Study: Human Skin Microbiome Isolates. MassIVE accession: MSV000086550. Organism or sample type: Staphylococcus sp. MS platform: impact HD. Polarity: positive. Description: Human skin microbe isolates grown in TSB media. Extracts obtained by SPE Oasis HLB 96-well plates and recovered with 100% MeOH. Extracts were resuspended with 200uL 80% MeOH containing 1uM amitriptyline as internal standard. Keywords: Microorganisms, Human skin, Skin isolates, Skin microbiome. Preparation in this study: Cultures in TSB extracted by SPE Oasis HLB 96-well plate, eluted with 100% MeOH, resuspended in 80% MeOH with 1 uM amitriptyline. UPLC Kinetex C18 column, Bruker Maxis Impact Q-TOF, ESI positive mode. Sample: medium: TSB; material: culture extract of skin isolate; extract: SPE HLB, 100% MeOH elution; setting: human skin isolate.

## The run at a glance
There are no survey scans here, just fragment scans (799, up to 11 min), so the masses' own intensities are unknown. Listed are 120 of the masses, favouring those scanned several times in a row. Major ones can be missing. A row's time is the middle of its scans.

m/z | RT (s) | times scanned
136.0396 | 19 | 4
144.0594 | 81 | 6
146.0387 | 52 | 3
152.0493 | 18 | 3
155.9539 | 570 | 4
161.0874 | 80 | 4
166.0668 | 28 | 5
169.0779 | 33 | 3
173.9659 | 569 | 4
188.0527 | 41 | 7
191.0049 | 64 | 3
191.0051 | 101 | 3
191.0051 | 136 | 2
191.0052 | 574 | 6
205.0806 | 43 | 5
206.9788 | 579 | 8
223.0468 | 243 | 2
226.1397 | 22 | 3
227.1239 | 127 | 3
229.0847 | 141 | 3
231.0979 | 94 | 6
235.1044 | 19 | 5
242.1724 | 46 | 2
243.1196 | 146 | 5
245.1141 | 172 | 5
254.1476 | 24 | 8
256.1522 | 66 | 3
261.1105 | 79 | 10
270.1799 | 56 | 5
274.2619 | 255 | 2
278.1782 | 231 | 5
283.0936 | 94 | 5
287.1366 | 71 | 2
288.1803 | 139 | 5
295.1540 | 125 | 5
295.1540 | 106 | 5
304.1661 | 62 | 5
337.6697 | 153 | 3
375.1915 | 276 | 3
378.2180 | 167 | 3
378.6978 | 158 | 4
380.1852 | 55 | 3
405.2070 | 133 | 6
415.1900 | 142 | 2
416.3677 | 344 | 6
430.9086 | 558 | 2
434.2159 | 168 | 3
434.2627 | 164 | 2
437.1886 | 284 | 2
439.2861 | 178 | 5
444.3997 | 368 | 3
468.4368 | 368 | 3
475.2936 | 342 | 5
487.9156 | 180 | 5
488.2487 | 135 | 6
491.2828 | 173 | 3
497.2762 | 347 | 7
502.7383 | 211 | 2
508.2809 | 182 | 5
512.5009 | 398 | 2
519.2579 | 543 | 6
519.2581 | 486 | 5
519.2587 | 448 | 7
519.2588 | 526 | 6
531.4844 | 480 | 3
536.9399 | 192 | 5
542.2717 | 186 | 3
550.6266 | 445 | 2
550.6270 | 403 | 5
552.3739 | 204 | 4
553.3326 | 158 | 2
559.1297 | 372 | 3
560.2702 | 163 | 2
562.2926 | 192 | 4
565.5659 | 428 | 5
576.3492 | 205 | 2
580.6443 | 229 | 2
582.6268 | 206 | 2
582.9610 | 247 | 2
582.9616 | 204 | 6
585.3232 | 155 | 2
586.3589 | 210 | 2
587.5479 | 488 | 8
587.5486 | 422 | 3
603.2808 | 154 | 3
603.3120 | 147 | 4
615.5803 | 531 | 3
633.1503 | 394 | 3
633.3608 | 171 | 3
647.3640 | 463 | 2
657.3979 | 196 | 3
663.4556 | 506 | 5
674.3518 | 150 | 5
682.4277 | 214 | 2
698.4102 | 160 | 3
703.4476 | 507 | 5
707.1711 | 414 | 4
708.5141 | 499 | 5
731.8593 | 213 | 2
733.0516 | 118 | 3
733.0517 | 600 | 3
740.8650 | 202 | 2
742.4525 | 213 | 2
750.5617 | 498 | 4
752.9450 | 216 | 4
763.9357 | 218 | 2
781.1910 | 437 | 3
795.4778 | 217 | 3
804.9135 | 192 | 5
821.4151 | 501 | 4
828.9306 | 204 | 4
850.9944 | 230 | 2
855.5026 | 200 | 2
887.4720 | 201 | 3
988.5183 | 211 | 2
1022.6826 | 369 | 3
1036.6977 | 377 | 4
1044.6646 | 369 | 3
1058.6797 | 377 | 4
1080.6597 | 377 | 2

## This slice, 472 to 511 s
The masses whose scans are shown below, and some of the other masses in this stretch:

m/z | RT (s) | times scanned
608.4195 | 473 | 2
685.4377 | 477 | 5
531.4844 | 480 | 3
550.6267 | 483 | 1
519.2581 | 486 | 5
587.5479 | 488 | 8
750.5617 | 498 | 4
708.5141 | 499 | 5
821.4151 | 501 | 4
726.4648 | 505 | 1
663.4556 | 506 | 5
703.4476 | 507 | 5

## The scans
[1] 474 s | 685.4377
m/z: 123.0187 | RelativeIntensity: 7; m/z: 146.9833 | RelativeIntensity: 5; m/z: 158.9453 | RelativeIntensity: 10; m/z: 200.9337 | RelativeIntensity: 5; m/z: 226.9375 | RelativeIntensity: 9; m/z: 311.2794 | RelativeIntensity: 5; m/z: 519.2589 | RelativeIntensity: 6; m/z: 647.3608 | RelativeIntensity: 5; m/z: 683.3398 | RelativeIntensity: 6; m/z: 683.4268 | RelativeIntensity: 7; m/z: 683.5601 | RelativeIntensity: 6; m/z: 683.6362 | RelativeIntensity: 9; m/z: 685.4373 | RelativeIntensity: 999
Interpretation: The ion is C42H63NaO4P+. This ion alone may not settle the call.

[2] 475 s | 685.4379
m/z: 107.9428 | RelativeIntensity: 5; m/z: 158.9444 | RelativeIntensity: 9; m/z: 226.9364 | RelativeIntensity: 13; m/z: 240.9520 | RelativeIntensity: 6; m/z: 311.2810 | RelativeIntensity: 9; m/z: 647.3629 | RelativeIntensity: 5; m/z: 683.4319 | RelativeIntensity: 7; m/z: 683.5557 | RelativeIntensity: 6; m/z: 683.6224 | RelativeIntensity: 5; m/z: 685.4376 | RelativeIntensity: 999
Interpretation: The ion is C42H63NaO4P+. This ion alone may not settle the call.

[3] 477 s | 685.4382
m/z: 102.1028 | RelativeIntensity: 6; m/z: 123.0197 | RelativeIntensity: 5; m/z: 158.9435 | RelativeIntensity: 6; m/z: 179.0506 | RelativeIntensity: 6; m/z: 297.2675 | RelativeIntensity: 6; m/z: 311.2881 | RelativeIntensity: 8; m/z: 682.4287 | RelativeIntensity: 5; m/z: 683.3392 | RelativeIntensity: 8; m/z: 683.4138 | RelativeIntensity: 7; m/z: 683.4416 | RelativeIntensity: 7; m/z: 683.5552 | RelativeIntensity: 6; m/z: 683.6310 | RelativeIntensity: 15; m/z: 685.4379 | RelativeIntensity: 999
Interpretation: The ion is C42H63NaO4P+. This ion alone may not settle the call.

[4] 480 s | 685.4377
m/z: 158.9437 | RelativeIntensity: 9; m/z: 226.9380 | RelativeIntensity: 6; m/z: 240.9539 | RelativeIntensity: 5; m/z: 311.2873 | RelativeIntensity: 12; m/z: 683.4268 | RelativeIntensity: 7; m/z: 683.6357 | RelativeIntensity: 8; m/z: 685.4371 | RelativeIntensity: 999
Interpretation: The ion is C42H63NaO4P+. This ion alone may not settle the call.

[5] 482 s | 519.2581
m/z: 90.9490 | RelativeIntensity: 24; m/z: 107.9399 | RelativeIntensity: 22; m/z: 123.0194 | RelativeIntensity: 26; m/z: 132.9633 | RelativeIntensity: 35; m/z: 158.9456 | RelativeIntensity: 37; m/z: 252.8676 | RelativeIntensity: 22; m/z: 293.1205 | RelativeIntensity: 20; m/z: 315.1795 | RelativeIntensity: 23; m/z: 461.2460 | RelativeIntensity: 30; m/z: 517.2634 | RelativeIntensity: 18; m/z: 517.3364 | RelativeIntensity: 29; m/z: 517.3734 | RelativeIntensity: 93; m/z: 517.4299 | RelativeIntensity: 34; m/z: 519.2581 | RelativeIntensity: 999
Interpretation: Ion formula probably C27H34F3N4O3+. This scan alone may not settle the call.

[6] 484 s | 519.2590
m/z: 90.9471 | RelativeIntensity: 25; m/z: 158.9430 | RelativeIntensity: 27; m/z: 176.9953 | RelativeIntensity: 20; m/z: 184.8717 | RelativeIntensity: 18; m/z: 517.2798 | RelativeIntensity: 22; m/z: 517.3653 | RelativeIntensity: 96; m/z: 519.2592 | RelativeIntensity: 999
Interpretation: Ion formula probably C27H34F3N4O3+. This scan alone may not settle the call.

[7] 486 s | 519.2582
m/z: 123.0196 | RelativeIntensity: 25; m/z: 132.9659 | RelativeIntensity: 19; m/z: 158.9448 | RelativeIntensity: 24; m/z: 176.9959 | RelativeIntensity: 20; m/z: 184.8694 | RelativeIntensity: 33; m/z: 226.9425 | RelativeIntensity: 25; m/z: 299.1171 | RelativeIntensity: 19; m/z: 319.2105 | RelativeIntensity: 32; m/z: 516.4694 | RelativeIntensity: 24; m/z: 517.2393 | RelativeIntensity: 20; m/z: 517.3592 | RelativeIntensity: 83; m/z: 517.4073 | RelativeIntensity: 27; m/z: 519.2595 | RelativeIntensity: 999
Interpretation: Ion formula probably C27H34F3N4O3+. This scan alone may not settle the call.

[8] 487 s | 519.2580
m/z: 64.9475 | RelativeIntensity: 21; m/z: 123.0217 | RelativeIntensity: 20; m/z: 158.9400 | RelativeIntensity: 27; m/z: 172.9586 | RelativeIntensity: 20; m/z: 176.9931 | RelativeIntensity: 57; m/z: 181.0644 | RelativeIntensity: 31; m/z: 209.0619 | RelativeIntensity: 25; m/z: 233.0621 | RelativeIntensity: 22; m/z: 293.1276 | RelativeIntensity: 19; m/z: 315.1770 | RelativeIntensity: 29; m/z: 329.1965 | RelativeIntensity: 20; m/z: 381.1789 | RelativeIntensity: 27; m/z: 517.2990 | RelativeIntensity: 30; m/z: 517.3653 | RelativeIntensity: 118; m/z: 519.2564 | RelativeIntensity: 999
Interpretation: Ion formula probably C27H34F3N4O3+. This scan alone may not settle the call.

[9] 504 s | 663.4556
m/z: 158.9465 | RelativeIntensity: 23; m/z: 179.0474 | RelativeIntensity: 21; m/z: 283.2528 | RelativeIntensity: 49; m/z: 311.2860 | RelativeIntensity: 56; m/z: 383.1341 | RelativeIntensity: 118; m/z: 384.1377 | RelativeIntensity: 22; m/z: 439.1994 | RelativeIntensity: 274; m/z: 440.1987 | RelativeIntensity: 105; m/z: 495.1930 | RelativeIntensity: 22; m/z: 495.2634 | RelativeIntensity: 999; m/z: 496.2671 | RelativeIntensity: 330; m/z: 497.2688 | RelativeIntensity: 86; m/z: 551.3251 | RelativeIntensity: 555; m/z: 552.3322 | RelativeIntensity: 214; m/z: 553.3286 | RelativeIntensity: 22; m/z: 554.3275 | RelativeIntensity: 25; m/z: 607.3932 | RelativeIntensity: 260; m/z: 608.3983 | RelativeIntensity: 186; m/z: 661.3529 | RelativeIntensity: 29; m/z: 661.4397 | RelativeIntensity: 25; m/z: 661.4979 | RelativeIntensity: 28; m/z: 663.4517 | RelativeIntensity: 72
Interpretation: The ion is C42H64O4P+.

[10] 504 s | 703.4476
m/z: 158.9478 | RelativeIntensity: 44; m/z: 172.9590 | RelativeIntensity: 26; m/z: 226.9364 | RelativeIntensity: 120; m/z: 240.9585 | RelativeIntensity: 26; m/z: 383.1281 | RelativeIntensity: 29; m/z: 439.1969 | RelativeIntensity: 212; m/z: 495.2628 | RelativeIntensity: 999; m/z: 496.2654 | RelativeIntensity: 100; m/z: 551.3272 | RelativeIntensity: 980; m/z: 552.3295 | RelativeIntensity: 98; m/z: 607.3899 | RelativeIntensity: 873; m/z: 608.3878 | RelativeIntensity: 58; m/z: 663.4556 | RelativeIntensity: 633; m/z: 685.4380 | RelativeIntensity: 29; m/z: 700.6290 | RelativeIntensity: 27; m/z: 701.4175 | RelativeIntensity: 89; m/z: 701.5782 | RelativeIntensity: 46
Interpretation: Ion formula probably C42H65NaO5P+. Confidence 0.87.
Peak assignments:
  m/z 158.9478 C4O5P+
  m/z 495.2628 C28H41NaO4P+
  m/z 663.4556 C42H64O4P+ (loss of HNaO)

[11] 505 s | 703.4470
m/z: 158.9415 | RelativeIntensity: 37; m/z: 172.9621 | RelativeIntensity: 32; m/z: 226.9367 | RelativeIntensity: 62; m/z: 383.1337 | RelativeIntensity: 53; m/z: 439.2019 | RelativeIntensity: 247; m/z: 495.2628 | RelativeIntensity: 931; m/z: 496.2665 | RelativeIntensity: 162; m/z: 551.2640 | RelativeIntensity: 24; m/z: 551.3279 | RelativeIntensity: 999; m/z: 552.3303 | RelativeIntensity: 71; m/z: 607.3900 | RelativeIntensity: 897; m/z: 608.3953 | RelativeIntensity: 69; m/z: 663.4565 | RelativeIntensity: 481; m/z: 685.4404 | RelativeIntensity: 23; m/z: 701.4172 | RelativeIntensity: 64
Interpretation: Ion formula probably C42H65NaO5P+. Confidence 0.87.
Peak assignments:
  m/z 495.2628 C28H41NaO4P+

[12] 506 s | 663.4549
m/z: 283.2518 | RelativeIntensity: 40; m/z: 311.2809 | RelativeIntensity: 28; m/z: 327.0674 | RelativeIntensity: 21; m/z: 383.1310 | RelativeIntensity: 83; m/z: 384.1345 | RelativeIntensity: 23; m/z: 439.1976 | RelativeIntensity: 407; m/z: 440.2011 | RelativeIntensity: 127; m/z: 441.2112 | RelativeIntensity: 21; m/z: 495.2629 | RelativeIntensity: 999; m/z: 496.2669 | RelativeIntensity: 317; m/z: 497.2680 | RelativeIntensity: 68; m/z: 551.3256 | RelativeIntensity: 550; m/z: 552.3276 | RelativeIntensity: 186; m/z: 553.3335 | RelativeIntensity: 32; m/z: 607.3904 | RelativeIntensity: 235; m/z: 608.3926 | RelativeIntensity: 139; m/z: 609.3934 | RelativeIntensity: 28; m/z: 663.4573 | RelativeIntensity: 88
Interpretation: The ion is C42H64O4P+. This scan alone may not settle the call.

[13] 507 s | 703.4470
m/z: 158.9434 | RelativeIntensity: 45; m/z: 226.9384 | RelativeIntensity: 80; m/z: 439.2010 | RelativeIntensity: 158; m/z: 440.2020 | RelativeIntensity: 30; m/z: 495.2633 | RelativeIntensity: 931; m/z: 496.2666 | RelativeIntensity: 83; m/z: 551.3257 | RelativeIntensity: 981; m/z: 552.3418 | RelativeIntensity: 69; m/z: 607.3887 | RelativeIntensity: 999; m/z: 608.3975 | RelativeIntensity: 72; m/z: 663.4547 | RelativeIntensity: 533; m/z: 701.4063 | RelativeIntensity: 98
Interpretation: Ion formula probably C42H65NaO5P+. Confidence 0.87.
Peak assignments:
  m/z 439.2010 C24H33NaO4P+
  m/z 495.2633 C28H41NaO4P+
  m/z 551.3257 C32H49NaO4P+ (loss of C10H16O)
  m/z 607.3887 C36H57NaO4P+ (loss of C6H8O)
  m/z 663.4547 C42H64O4P+ (loss of HNaO)

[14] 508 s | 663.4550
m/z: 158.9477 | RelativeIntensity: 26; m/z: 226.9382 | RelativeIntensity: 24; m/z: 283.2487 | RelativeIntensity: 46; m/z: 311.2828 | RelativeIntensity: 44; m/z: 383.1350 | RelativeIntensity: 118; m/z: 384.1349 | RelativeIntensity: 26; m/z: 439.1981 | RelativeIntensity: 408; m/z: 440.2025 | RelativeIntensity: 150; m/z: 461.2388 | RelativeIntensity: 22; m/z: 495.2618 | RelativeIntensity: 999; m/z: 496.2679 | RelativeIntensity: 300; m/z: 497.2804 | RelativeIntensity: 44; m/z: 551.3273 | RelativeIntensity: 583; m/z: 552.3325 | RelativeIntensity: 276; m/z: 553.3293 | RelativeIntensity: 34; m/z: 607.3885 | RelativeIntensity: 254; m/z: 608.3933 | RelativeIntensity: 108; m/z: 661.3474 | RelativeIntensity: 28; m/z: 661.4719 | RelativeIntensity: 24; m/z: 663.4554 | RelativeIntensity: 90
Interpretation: The ion is C42H64O4P+. This scan alone may not settle the call.

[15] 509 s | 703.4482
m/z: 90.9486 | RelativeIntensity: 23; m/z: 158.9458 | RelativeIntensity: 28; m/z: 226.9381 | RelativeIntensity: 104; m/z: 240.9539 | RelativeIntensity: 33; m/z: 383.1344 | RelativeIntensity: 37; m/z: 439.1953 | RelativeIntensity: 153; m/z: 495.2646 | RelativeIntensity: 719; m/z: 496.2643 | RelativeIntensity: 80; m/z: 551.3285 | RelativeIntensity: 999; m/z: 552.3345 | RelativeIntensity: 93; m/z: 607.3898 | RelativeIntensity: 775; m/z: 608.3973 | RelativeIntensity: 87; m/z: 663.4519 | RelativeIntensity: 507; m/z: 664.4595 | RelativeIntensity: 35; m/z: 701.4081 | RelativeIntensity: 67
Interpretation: Ion formula probably C42H65NaO5P+. Confidence 0.87.
Peak assignments:
  m/z 551.3285 C34H48O4P+ (loss of C8H17NaO)

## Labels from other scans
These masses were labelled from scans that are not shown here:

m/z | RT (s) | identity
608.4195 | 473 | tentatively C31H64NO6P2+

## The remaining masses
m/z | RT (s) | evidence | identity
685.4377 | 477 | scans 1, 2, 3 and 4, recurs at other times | probably C42H63NaO4P+ (perhaps background, or a peak's tail)
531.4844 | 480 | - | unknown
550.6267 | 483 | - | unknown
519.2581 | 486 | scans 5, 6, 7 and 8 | tentatively C27H34F3N4O3+
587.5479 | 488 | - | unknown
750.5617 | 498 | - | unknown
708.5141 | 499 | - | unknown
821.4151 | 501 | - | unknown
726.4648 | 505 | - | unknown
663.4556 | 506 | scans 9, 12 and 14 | probably C42H64O4P+
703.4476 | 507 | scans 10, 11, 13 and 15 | tentatively C42H65NaO5P+